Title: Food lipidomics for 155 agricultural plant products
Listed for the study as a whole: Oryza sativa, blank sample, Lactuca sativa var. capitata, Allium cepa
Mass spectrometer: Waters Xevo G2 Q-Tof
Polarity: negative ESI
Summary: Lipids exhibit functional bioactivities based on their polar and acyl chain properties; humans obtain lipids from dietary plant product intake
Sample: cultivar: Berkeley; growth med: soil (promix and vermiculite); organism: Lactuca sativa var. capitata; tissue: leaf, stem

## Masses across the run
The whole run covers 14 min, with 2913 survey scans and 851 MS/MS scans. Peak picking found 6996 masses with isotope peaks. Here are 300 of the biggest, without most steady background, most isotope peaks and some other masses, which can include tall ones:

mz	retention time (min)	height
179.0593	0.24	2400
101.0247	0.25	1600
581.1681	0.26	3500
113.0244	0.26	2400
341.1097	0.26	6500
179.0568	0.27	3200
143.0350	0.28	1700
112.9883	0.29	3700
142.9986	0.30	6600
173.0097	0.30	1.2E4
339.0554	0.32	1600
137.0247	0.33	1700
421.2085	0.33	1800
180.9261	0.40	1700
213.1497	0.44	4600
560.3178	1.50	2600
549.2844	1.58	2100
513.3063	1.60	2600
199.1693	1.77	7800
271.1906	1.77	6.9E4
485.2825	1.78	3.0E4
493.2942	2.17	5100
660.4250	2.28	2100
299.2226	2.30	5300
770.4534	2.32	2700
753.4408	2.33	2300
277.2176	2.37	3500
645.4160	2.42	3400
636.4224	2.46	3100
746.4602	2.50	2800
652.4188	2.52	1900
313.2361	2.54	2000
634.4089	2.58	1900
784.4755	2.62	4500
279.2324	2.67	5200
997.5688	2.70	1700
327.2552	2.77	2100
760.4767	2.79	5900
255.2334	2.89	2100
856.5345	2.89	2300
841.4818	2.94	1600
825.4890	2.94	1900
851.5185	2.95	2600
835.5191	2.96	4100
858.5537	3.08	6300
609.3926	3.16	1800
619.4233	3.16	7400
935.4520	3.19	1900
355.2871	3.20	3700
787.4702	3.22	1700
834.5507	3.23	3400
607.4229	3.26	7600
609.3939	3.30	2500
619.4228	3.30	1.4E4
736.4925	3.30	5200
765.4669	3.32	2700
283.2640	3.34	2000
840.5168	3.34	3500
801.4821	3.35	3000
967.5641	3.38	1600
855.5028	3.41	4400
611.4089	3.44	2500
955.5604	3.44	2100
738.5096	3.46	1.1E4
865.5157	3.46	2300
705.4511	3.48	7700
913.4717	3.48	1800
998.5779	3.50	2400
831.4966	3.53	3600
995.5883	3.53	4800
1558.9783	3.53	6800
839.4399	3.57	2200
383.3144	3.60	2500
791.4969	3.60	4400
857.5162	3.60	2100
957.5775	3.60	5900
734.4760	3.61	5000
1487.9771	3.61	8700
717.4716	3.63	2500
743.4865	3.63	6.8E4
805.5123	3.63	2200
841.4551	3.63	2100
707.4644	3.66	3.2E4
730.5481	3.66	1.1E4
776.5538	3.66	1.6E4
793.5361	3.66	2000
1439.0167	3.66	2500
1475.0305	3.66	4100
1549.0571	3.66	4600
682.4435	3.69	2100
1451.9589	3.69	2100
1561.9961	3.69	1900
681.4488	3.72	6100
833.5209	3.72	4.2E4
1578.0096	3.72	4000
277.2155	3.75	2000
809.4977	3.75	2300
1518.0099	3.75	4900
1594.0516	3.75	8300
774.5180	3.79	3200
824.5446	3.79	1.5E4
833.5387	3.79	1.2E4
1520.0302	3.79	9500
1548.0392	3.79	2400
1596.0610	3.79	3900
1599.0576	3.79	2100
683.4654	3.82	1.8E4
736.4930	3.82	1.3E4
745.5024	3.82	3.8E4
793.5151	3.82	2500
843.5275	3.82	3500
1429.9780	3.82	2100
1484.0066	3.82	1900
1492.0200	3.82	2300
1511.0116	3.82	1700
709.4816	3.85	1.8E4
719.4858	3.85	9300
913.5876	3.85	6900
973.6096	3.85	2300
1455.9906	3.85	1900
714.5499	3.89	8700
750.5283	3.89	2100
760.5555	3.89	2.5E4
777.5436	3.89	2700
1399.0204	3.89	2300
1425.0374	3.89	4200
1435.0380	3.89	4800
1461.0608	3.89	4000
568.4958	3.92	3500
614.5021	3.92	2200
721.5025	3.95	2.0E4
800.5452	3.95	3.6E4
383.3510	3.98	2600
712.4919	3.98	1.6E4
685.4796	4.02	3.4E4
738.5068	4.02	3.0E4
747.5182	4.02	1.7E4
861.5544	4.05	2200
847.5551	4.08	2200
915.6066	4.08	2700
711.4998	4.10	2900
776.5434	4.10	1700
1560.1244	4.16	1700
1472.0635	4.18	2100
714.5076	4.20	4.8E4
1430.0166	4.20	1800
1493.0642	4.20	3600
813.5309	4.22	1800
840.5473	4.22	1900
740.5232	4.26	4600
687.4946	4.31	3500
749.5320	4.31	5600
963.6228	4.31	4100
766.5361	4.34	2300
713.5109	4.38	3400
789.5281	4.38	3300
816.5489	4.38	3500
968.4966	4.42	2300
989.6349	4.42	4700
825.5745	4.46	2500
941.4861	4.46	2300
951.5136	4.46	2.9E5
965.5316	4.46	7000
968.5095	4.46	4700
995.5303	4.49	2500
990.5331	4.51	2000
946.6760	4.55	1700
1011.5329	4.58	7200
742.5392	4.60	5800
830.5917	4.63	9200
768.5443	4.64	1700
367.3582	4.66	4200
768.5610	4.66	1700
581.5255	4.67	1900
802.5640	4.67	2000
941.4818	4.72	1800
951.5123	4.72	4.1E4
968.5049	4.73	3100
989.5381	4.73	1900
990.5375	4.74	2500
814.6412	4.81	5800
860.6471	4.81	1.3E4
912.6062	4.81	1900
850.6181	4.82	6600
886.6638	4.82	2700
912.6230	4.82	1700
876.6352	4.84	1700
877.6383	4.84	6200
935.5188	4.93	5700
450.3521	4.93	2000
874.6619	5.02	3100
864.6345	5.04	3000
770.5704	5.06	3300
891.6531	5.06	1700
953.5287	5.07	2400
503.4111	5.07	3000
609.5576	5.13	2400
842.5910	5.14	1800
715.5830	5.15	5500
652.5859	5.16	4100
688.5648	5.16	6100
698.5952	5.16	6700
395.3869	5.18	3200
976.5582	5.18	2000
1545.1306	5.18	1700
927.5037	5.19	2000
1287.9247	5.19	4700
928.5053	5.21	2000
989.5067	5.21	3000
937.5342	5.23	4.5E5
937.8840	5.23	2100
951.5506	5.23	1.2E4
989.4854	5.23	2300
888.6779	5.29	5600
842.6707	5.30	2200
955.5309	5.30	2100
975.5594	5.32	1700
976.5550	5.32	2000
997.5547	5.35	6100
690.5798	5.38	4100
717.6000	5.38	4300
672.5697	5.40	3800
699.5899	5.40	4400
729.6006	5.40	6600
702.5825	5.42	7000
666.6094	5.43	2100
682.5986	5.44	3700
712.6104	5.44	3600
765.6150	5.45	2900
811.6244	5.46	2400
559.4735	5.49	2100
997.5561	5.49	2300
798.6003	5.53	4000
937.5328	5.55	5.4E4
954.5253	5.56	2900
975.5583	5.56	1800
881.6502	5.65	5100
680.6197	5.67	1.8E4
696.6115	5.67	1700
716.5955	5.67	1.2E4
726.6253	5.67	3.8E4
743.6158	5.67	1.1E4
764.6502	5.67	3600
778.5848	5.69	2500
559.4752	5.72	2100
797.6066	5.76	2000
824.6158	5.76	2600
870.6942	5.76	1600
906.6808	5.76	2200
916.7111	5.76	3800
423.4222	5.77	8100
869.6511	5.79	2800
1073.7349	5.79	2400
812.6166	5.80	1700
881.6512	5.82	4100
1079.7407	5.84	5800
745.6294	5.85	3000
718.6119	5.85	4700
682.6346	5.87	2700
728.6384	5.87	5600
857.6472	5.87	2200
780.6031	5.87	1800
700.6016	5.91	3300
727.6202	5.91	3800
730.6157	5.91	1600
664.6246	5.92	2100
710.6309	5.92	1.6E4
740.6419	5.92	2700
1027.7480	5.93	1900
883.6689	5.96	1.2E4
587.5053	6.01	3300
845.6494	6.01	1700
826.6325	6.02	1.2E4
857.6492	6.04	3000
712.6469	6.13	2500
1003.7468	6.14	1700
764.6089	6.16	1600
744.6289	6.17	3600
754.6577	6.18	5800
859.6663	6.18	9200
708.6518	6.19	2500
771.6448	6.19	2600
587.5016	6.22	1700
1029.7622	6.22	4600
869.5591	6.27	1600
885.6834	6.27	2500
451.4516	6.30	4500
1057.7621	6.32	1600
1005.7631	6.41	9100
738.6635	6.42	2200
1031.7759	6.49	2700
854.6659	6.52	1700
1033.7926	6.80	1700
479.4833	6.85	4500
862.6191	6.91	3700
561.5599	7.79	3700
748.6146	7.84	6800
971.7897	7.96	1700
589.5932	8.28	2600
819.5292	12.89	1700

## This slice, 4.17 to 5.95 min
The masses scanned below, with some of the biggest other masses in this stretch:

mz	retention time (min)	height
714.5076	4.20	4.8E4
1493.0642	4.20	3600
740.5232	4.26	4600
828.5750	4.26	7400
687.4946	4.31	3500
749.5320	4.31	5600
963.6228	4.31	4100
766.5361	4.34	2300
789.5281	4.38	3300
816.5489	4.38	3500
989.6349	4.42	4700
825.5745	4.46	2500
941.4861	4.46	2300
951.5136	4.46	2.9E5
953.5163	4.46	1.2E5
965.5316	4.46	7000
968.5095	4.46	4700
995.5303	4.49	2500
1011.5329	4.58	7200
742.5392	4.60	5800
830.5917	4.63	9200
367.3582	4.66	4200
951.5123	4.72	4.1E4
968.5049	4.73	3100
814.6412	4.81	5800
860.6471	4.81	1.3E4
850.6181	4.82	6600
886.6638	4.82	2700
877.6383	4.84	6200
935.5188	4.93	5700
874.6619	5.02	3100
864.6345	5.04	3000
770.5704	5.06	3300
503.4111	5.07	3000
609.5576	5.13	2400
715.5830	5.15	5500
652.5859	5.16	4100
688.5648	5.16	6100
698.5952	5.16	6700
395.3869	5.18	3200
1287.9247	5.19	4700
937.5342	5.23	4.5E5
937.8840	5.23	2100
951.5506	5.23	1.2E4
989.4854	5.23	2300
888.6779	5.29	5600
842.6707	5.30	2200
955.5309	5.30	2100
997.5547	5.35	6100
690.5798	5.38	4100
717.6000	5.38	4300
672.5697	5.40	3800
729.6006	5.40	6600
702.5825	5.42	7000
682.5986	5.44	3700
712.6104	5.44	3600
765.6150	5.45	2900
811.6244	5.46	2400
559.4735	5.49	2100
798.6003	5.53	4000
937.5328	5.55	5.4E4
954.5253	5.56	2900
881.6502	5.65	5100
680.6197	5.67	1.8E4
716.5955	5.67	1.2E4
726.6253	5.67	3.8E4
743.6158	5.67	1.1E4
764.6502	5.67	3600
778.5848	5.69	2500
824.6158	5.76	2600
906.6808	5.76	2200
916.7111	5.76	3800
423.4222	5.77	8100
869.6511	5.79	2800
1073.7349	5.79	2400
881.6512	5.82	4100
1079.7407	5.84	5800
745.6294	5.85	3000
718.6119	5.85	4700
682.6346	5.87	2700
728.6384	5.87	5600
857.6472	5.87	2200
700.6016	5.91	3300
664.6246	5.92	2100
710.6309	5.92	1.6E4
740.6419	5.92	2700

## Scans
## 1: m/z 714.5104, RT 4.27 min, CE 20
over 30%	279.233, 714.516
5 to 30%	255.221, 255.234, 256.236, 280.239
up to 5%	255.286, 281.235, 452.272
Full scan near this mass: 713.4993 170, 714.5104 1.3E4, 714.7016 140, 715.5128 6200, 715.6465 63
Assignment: phosphatidylethanolamine; PE 16:0_18:2; C39H74NO8P; [M-H]-.
Fragment ions:
- 255.234 C16H31O2-
- 279.233 C18H31O2-

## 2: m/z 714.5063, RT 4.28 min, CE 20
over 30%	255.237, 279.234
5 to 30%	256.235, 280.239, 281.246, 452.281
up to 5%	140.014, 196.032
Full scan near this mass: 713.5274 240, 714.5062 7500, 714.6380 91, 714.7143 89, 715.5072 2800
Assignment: C39H73NO8P-; most likely C39H74NO8P as [M-H]-. No structure assigned. Estimated probability 1.00. Likely class: Glycerophospholipids.
Fragment ions:
- 279.234 C18H31O2-
- 281.246 C18H33O2-

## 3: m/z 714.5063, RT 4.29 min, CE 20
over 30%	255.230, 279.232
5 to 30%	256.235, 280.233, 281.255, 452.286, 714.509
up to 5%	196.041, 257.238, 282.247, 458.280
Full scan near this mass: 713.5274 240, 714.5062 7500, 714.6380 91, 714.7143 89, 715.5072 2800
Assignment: C39H73NO8P-; most likely C39H74NO8P as [M-H]-. No structure assigned. Estimated probability 0.98. Likely class: Glycerophospholipids.
Fragment ions:
- 279.232 C18H31O2-
- 714.509 C39H73NO8P- (precursor)

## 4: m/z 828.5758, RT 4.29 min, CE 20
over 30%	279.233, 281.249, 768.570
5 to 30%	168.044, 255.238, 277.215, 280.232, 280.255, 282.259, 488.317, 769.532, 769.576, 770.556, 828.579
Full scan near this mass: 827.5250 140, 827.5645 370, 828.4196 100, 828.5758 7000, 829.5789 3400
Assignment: C45H83NO10P-; most likely C44H82NO8P as [M+HCOO]-. No structure assigned. Estimated probability 0.99. Likely class: Glycerophospholipids.
Fragment ions:
- 168.044 C11H6NO-
- 277.215 C18H29O2-
- 279.233 C18H31O2-
- 281.249 C18H33O2-
- 769.532 C43H78O9P- loss of C2H5NO
- 828.579 C45H83NO10P- (precursor)

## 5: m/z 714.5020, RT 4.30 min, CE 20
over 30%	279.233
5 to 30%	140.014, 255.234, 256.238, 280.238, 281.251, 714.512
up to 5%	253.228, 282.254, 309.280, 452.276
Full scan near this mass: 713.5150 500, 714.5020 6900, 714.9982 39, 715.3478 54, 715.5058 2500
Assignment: C39H73NO8P-; most likely C39H74NO8P as [M-H]-. No structure assigned. Estimated probability 0.98. Likely class: Glycerophospholipids.
Fragment ions:
- 279.233 C18H31O2-
- 714.512 C39H73NO8P- (precursor)

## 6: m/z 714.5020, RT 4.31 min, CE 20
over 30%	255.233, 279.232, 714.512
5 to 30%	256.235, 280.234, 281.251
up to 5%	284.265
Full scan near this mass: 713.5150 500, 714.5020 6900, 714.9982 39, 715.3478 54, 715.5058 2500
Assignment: C39H73NO8P-; most likely C39H74NO8P as [M-H]-. No structure assigned. Estimated probability 0.99. Likely class: Glycerophospholipids.
Fragment ions:
- 255.233 C16H31O2-
- 279.232 C18H31O2-
- 714.512 C39H73NO8P- (precursor)

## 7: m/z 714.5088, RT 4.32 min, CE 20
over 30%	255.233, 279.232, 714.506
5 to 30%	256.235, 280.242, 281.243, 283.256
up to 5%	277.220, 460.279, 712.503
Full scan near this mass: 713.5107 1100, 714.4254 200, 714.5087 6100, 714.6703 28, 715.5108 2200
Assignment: C39H73NO8P-; most likely C39H74NO8P as [M-H]-. No structure assigned. Estimated probability 0.98. Likely class: Glycerophospholipids.
Fragment ions:
- 255.233 C16H31O2-
- 279.232 C18H31O2-

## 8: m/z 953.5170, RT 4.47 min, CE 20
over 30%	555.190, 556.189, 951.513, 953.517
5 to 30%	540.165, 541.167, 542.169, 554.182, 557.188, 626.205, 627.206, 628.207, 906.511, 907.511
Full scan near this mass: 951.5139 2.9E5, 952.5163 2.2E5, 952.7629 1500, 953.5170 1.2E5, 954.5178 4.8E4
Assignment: Losses from the precursor: CH2O2 to 907.511. No formula scored well. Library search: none.

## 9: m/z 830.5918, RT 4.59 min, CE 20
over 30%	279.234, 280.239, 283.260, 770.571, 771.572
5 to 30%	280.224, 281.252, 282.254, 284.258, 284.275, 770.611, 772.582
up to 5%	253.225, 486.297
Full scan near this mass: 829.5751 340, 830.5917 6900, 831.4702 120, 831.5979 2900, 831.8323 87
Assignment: C45H85NO10P-; most likely C44H84NO8P as [M+HCOO]-. No structure assigned. Estimated probability 0.97. Likely class: Glycerophospholipids.
Fragment ions:
- 279.234 C18H31O2-
- 284.258 C17H34NO2-
- 770.571 C43H81NO8P- loss of C2H4O2
- 771.572 C43H82NO8P-•
- 772.582 C43H83NO8P- loss of C2H2O2

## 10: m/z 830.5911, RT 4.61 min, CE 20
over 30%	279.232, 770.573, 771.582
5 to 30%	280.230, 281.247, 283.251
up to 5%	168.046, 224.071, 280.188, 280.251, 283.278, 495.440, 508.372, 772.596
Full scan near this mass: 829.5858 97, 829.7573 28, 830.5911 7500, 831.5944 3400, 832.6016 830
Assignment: C45H85NO10P-; most likely C44H84NO8P as [M+HCOO]-. No structure assigned. Estimated probability 0.95. Likely class: Glycerophospholipids.
Fragment ions:
- 279.232 C18H31O2-
- 281.247 C18H33O2-
- 508.372 C26H55NO6P-

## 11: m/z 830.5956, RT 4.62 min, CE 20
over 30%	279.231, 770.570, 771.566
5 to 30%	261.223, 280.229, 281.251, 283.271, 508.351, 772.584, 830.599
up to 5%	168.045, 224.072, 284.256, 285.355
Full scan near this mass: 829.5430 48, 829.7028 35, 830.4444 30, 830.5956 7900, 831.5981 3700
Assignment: C45H85NO10P-; most likely C44H84NO8P as [M+HCOO]-. No structure assigned. Estimated probability 0.95. Likely class: Glycerophospholipids.
Fragment ions:
- 224.072 C14H10NO2-
- 261.223 C18H29O-
- 279.231 C18H31O2-
- 770.570 C43H81NO8P- loss of C2H4O2
- 772.584 C43H83NO8P- loss of C2H2O2

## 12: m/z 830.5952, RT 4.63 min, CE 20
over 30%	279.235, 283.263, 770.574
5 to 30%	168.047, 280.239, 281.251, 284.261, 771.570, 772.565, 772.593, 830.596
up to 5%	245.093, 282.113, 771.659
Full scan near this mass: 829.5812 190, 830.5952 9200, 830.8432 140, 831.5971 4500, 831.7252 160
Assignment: [M+HCOO]- of PC 18:0_18:2, C44H84NO8P (rule-based lipid annotation).
Fragment ions:
- 283.263 C18H35O2-
- 771.570 C43H82NO8P-•
- 830.596 C45H85NO10P- (precursor)

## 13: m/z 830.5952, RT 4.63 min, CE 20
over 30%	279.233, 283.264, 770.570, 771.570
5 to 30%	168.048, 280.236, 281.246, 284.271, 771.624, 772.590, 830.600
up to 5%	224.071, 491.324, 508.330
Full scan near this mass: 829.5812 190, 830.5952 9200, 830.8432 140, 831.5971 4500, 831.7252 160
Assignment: Level 3: PC 36:2 | C44H84NO8P | [M+HCOO]-.
Fragment ions:
- 224.071 C14H10NO2-
- 279.233 C18H31O2-
- 281.246 C18H33O2-
- 283.264 C18H35O2-
- 770.570 C43H81NO8P- loss of C2H4O2

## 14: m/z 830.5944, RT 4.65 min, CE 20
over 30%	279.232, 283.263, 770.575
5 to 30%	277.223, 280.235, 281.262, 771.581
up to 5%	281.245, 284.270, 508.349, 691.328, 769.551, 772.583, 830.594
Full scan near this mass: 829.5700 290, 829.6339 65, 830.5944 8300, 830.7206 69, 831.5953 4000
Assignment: The fragments point to phosphatidylcholine: PC 18:0_18:2, C44H84NO8P, [M+HCOO]-.
Fragment ions:
- 279.232 C18H31O2-
- 283.263 C18H35O2-
- 830.594 C45H85NO10P- (precursor)

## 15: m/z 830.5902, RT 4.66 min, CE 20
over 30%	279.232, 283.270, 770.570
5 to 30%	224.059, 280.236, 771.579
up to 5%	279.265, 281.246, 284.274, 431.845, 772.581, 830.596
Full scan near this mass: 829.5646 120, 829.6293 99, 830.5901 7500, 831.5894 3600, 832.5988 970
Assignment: C45H85NO10P-; most likely C44H84NO8P as [M+HCOO]-. No structure assigned. Estimated probability 0.99. Likely class: Glycerophospholipids.
Fragment ions:
- 224.059 C11H13O3P-•
- 279.232 C18H31O2-
- 281.246 C18H33O2-
- 770.570 C43H81NO8P- loss of C2H4O2
- 830.596 C45H85NO10P- (precursor)

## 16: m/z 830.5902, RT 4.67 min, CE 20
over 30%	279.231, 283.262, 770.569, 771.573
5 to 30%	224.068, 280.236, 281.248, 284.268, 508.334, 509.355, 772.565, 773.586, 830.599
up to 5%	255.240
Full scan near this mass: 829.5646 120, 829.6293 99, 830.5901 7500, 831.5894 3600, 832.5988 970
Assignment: [M+HCOO]- of PC 36:2, C44H84NO8P (rule-based lipid annotation).
Fragment ions:
- 224.068 C7H15NO5P-
- 279.231 C18H31O2-
- 281.248 C18H33O2-
- 283.262 C18H35O2-
- 770.569 C43H81NO8P- loss of C2H4O2

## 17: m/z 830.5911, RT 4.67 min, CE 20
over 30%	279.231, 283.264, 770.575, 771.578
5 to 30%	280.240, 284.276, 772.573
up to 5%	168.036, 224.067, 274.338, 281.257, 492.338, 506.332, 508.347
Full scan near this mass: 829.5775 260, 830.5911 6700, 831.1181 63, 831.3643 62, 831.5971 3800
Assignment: Level 3: PC 18:0_18:2 | C44H84NO8P | [M+HCOO]-.
Fragment ions:
- 279.231 C18H31O2-
- 283.264 C18H35O2-

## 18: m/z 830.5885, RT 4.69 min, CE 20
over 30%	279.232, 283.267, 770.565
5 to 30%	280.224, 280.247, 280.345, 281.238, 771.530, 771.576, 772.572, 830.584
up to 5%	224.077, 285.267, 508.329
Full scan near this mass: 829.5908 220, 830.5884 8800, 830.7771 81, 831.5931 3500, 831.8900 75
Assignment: C45H85NO10P-; most likely C44H84NO8P as [M+HCOO]-. No structure assigned. Estimated probability 0.95. Likely class: Glycerophospholipids.
Fragment ions:
- 279.232 C18H31O2-
- 770.565 C43H81NO8P- loss of C2H4O2
- 830.584 C45H85NO10P- (precursor)

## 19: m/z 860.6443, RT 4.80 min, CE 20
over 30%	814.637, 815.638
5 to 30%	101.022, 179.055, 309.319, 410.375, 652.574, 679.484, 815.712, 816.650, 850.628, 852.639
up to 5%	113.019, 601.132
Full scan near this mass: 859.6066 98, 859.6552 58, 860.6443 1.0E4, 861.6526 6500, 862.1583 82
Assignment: Ion formula C47H90NO12-; adduct and structure open. Estimated probability 0.98. Likely class: Sphingolipids. A better scan would help confirm this.
Fragment ions:
- 179.055 C6H11O6-
- 814.637 C46H88NO10- loss of CH2O2
- 816.650 C46H90NO10- loss of CO2

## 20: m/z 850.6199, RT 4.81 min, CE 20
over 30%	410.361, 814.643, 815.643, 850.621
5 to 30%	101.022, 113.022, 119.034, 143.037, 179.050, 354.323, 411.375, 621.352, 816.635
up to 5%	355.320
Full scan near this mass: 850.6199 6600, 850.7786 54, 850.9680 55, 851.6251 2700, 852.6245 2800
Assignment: Comes out with scan 19, and together they fit one molecule, C46H89NO10, as [M+HCOO]- there and [M+Cl]- here. [M+Cl]- of HexCer 40:1;O4, C46H89NO10. Estimated probability 0.94.
Fragment ions:
- 119.034 C4H7O4-
- 179.050 C13H7O-
- 410.361 C25H48NO3-
- 411.375 C27H52Cl-
- 814.643 C46H88NO10- loss of HCl
- 850.621 C46H89ClNO10- (precursor)

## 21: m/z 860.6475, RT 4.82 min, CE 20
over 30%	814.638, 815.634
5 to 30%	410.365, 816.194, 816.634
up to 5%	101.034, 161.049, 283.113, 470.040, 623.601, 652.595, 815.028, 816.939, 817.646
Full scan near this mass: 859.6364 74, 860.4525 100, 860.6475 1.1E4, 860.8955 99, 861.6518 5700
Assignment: Comes out with scan 20, and together they fit one molecule, C46H89NO10, as [M+Cl]- there and [M+HCOO]- here. That would make the ion C47H90NO12-.
Fragment ions:
- 410.365 C25H48NO3-
- 814.638 C46H88NO10- loss of CH2O2

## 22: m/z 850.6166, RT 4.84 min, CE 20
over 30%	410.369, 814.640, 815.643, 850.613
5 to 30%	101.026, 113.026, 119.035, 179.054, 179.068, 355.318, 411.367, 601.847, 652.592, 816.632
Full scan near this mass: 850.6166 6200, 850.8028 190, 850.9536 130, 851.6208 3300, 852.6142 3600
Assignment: Elutes with scan 19, and the two masses fit one molecule, C46H89NO10, as [M+HCOO]- there and [M+Cl]- here. [M+Cl]- of HexCer 40:1;O4, C46H89NO10. A better scan would help confirm this. Estimated probability 0.91.
Fragment ions:
- 119.035 C4H7O4-
- 179.054 C6H11O6-
- 355.318 C22H43O3-
- 814.640 C46H88NO10- loss of HCl
- 850.613 C46H89ClNO10- (precursor)

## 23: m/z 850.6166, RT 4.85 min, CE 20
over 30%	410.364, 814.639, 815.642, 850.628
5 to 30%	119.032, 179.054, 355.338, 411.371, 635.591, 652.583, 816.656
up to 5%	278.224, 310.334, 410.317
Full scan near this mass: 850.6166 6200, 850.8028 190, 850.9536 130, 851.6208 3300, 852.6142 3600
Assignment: Elutes with scan 19, and the two masses fit one molecule, C46H89NO10, as [M+HCOO]- there and [M+Cl]- here. [M+Cl]- of HexCer 40:1;O4, C46H89NO10. Estimated probability 0.95.
Fragment ions:
- 179.054 C6H11O6-
- 355.338 C26H43-
- 410.364 C25H48NO3-
- 635.591 C42H80ClO-
- 652.583 C40H78NO5-
- 814.639 C46H88NO10- loss of HCl

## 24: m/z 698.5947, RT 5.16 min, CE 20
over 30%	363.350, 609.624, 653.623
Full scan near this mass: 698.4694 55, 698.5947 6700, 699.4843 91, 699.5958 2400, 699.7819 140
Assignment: Ion formula C41H80NO7-; adduct and structure open. Another ion of the same compound would help confirm this. Much of the strong signal is not assigned to this ion.

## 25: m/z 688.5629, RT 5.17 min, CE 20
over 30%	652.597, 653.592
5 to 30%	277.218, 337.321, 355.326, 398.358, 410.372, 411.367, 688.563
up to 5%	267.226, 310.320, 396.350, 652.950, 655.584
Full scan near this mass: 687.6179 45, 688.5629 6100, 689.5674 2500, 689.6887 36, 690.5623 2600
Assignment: Comes out with scan 24, and together they fit one molecule, C40H79NO5, as [M+HCOO]- there and [M+Cl]- here. So this ion is probably C40H79ClNO5-.

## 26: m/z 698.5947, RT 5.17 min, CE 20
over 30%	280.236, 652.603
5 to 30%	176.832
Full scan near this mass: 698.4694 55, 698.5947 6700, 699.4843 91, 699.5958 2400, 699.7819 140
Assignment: Ion formula C41H80NO7-; adduct and structure open. Another ion of the same compound would help confirm this. Much of the strong signal is not assigned to this ion.

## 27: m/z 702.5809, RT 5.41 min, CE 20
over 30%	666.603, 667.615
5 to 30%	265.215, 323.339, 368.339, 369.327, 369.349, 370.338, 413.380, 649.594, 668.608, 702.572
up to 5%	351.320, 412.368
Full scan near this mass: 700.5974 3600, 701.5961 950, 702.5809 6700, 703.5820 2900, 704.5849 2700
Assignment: Tentatively the lipid Cer 41:1;O4 (C41H81NO5, [M+Cl]-). Another ion of the same compound would help confirm this. Estimated probability 0.52.
Fragment ions:
- 265.215 C17H29O2-
- 369.327 C24H46Cl-
- 369.349 C27H45-
- 412.368 C26H51ClN-
- 666.603 C41H80NO5- loss of HCl
- 702.572 C41H81ClNO5- (precursor)

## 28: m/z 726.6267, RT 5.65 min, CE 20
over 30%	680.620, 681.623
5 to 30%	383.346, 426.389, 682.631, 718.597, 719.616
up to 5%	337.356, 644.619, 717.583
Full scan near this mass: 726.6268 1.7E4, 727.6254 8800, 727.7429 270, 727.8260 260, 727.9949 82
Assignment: Ion formula C43H84NO7-; adduct and structure open. Estimated probability 1.00. Likely class: Sphingolipids.
Fragment ions:
- 680.620 C42H82NO5- loss of CH2O2
- 682.631 C42H84NO5- loss of CO2

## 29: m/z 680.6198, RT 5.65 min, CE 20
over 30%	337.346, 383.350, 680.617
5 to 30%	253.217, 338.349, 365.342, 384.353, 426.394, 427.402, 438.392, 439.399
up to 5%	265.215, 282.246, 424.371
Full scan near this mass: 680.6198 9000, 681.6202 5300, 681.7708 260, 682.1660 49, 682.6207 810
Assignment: Elutes with scan 28, and the two masses fit one molecule, C42H83NO5, as [M+HCOO]- there and [M-H]- here. The ion is then C42H82NO5-.
Fragment ions:
- 253.217 C16H29O2-
- 265.215 C17H29O2-
- 337.346 C23H45O-
- 365.342 C24H45O2-
- 383.350 C24H47O3-
- 426.394 C26H52NO3-
- 438.392 C27H52NO3-
- 680.617 C42H82NO5- (precursor)

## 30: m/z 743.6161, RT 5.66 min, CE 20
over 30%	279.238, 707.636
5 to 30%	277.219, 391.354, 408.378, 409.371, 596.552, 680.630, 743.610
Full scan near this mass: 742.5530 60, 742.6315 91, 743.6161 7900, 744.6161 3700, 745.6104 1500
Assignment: Appears at about the same time as scan 29, and together they fit one molecule, C42H83NO5, as [M-H]- there and [M+NO3]- here. From this scan alone: Best ion formula, uncertain: C47H83O6-. A better scan would help confirm this. Much of the strong signal is not assigned to this ion.

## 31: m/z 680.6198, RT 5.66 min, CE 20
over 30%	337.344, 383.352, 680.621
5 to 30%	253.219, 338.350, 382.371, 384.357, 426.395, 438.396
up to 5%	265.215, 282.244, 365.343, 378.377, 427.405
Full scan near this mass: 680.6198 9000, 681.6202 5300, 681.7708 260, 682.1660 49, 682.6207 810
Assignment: Appears at about the same time as scan 28, and together they fit one molecule, C42H83NO5, as [M+HCOO]- there and [M-H]- here. So this ion is probably C42H82NO5-.
Fragment ions:
- 265.215 C17H29O2-
- 282.244 C17H32NO2-
- 337.344 C23H45O-
- 365.343 C24H45O2-
- 383.352 C24H47O3-
- 426.395 C26H52NO3-
- 438.396 C27H52NO3-
- 680.621 C42H82NO5- (precursor)

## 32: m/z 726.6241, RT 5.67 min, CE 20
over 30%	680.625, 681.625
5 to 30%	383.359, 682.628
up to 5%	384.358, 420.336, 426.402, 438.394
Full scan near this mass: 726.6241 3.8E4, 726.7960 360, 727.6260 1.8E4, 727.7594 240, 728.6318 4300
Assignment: Elutes with scan 29, and the two masses fit one molecule, C42H83NO5, as [M-H]- there and [M+HCOO]- here. That would make the ion C43H84NO7-.

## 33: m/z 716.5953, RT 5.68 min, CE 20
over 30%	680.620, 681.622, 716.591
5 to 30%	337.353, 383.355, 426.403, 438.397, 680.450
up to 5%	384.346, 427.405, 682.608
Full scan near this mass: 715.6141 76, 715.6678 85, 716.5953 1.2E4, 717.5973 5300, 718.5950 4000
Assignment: Elutes with scan 29, and the two masses fit one molecule, C42H83NO5, as [M-H]- there and [M+Cl]- here. So this ion is probably C42H83ClNO5-.
Fragment ions:
- 383.355 C27H45N-•
- 680.620 C42H82NO5- loss of HCl
- 716.591 C42H83ClNO5- (precursor)

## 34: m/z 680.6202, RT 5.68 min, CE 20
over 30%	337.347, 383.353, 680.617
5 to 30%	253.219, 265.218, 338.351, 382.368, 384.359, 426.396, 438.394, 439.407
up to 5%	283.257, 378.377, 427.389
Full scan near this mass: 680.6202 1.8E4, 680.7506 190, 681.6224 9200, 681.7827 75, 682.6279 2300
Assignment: Elutes with scan 28, and together they fit one molecule, C42H83NO5, as [M+HCOO]- there and [M-H]- here. So this ion is probably C42H82NO5-.
Fragment ions:
- 265.218 C17H29O2-
- 337.347 C23H45O-
- 382.368 C24H48NO2-
- 383.353 C24H47O3-
- 426.396 C26H52NO3-
- 438.394 C27H52NO3-
- 680.617 C42H82NO5- (precursor)

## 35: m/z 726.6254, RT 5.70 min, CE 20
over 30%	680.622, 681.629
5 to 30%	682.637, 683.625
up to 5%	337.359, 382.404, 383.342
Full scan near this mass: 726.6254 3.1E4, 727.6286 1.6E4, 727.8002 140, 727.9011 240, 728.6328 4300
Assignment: Appears at about the same time as scan 29, and the two masses fit one molecule, C42H83NO5, as [M-H]- there and [M+HCOO]- here. So this ion is probably C43H84NO7-.
Fragment ions:
- 680.622 C42H82NO5- loss of CH2O2
- 682.637 C42H84NO5- loss of CO2

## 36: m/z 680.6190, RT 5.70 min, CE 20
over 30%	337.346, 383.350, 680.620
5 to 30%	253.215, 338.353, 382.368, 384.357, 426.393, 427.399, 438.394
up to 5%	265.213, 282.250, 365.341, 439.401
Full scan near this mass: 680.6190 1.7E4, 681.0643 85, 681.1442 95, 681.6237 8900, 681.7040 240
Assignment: Comes out with scan 28, and together they fit one molecule, C42H83NO5, as [M+HCOO]- there and [M-H]- here. The ion is then C42H82NO5-.
Fragment ions:
- 253.215 C16H29O2-
- 337.346 C23H45O-
- 365.341 C24H45O2-
- 382.368 C24H48NO2-
- 383.350 C24H47O3-
- 426.393 C26H52NO3-
- 438.394 C27H52NO3-
- 680.620 C42H82NO5- (precursor)

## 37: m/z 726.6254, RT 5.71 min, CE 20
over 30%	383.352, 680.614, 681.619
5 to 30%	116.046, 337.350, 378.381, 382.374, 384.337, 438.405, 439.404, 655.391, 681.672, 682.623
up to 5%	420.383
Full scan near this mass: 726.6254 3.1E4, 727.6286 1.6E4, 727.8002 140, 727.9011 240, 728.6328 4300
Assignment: Elutes with scan 29, and together they fit one molecule, C42H83NO5, as [M-H]- there and [M+HCOO]- here. That would make the ion C43H84NO7-.
Fragment ions:
- 383.352 C24H47O3-
- 420.383 C27H50NO2-
- 680.614 C42H82NO5- loss of CH2O2

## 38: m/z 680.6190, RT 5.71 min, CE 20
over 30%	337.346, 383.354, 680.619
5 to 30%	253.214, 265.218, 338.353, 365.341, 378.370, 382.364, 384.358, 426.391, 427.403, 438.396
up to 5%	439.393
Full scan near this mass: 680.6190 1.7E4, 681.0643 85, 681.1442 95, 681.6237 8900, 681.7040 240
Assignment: Elutes with scan 28, and together they fit one molecule, C42H83NO5, as [M+HCOO]- there and [M-H]- here. That would make the ion C42H82NO5-.
Fragment ions:
- 265.218 C17H29O2-
- 337.346 C23H45O-
- 365.341 C24H45O2-
- 378.370 C25H48NO-
- 383.354 C24H47O3-
- 426.391 C26H52NO3-
- 438.396 C27H52NO3-
- 680.619 C42H82NO5- (precursor)

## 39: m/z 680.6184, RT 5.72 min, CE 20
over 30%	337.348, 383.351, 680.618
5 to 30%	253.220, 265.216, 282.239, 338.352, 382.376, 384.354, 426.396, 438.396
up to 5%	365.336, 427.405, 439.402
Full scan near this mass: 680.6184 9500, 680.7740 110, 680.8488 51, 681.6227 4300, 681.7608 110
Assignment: Elutes with scan 28, and together they fit one molecule, C42H83NO5, as [M+HCOO]- there and [M-H]- here. That would make the ion C42H82NO5-.
Fragment ions:
- 265.216 C17H29O2-
- 337.348 C23H45O-
- 383.351 C24H47O3-
- 426.396 C26H52NO3-
- 438.396 C27H52NO3-
- 680.618 C42H82NO5- (precursor)

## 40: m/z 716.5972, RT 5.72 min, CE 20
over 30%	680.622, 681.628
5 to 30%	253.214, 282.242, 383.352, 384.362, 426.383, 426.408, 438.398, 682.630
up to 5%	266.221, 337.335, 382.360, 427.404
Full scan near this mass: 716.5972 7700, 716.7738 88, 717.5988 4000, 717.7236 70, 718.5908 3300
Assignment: Appears at about the same time as scan 29, and together they fit one molecule, C42H83NO5, as [M-H]- there and [M+Cl]- here. The ion is then C42H83ClNO5-.
Fragment ions:
- 282.242 C17H32NO2-
- 383.352 C24H47O3-
- 384.362 C27H46N-
- 426.383 C27H53ClN-
- 427.404 C28H56Cl-
- 680.622 C42H82NO5- loss of HCl

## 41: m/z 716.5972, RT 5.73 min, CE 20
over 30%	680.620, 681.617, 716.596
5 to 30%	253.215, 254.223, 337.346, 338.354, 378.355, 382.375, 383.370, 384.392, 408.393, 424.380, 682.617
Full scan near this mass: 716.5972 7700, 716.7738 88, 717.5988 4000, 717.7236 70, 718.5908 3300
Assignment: Appears at about the same time as scan 29, and together they fit one molecule, C42H83NO5, as [M-H]- there and [M+Cl]- here. That would make the ion C42H83ClNO5-.
Fragment ions:
- 253.215 C16H29O2-
- 337.346 C23H45O-
- 424.380 C26H50NO3-
- 680.620 C42H82NO5- loss of HCl
- 716.596 C42H83ClNO5- (precursor)

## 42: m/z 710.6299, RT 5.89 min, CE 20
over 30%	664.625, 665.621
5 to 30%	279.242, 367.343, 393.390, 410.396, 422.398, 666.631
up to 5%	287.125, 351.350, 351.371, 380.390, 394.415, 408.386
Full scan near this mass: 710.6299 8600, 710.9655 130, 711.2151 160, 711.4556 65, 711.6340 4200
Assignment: Ion formula C43H84NO6-; adduct and structure open. Estimated probability 1.00. Likely class: Sphingolipids.
Fragment ions:
- 408.386 C26H50NO2-
- 410.396 C26H52NO2-
- 422.398 C27H52NO2-
- 664.625 C42H82NO4- loss of CH2O2

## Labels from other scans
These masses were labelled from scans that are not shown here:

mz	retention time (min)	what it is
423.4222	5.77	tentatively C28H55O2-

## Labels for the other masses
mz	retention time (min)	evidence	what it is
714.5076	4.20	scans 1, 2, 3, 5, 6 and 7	PE 16:0_18:2, C39H74NO8P [M-H]-
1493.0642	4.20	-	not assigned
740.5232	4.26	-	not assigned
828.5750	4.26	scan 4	probably C44H82NO8P [M+HCOO]-
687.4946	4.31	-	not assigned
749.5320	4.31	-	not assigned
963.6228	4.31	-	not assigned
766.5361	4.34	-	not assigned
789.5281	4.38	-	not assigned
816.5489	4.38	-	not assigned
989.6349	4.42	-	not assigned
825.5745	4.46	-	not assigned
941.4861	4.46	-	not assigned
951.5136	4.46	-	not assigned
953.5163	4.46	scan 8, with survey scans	probably an isotope peak of 951.5136
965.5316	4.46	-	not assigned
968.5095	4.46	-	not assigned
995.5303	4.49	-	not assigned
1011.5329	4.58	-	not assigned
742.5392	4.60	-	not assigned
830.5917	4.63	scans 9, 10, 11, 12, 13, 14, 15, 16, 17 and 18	PC 18:0_18:2, C44H84NO8P [M+HCOO]-
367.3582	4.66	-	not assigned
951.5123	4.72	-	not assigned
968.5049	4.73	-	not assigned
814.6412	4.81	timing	probably [M-H]- of the molecule that gives 850.6181 (HexCer 40:1;O4)
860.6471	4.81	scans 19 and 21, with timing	probably [M+HCOO]- of the molecule that gives 850.6181 (HexCer 40:1;O4)
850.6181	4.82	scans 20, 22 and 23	HexCer 40:1;O4, C46H89NO10 [M+Cl]-
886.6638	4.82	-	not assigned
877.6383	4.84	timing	probably [M+NO3]- of the molecule that gives 850.6181 (HexCer 40:1;O4)
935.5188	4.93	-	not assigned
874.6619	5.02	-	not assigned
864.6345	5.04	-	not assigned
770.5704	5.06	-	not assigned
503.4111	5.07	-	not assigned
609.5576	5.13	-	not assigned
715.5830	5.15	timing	probably [M+NO3]- of the molecule that gives 698.5952 (C40H79NO5)
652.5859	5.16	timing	probably [M-H]- of the molecule that gives 698.5952 (C40H79NO5)
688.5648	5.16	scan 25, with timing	probably [M+Cl]- of the molecule that gives 698.5952 (C40H79NO5)
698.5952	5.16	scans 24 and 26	probably C41H80NO7- (the spectrum may be mixed), which with 652.5859, 688.5648 and 715.5830 fits [M+HCOO]- of C40H79NO5
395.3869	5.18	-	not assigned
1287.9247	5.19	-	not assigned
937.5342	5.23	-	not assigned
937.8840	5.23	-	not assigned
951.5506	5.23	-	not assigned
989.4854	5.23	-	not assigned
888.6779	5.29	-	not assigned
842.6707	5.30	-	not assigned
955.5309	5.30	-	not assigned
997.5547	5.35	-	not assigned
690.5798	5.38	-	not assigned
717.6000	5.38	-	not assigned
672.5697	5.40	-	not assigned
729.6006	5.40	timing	probably [M+NO3]- of the molecule that gives 702.5825 (tentatively Cer 41:1;O4)
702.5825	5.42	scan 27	tentatively Cer 41:1;O4, C41H81NO5 [M+Cl]-
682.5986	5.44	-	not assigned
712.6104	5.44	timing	probably [M+HCOO]- of the molecule that gives 702.5825 (tentatively Cer 41:1;O4)
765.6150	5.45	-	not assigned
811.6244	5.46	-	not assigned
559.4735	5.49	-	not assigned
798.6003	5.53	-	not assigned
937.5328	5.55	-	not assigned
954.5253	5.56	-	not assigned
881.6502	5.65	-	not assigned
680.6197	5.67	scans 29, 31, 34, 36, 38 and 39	probably C42H83NO5 [M-H]-
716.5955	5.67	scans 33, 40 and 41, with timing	probably [M+Cl]- of the molecule that gives 680.6197 (C42H83NO5)
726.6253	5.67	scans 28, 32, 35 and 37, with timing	probably [M+HCOO]- of the molecule that gives 680.6197 (C42H83NO5)
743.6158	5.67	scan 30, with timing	tentatively C47H83O6- (the spectrum may be mixed), though it may just be [M+NO3]- of the molecule that gives 680.6197 (C42H83NO5)
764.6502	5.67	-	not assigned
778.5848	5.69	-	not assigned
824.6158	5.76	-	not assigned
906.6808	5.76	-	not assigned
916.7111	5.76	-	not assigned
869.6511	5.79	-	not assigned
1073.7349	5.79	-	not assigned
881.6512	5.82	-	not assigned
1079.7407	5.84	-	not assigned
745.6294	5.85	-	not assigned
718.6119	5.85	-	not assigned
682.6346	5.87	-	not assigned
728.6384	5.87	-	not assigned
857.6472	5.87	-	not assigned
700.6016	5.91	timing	probably [M+Cl]- of the molecule that gives 710.6309 (C42H83NO4)
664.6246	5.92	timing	probably [M-H]- of the molecule that gives 710.6309 (C42H83NO4)
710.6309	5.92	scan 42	C43H84NO6-, which with 664.6246 and 700.6016 fits [M+HCOO]- of C42H83NO4
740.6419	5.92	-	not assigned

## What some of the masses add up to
- At 4.82 min, 4 masses probably come from one molecule, HexCer 40:1;O4 (C46H89NO10): 850.6181 [M+Cl]-, 814.6412 [M-H]-, 860.6471 [M+HCOO]- and 877.6383 [M+NO3]-.
- At 5.16 min, 4 masses probably come from one molecule, C40H79NO5: 698.5952 [M+HCOO]-, 652.5859 [M-H]-, 688.5648 [M+Cl]- and 715.5830 [M+NO3]-.
- At 5.42 min, 3 masses probably come from one molecule, tentatively Cer 41:1;O4 (C41H81NO5): 702.5825 [M+Cl]-, 712.6104 [M+HCOO]- and 729.6006 [M+NO3]-.
- At 5.67 min, 3 masses probably come from one molecule, C42H83NO5: 680.6197 [M-H]-, 726.6253 [M+HCOO]- and 716.5955 [M+Cl]-.
- At 5.92 min, 3 masses probably come from one molecule, C42H83NO4: 710.6309 [M+HCOO]-, 664.6246 [M-H]- and 700.6016 [M+Cl]-.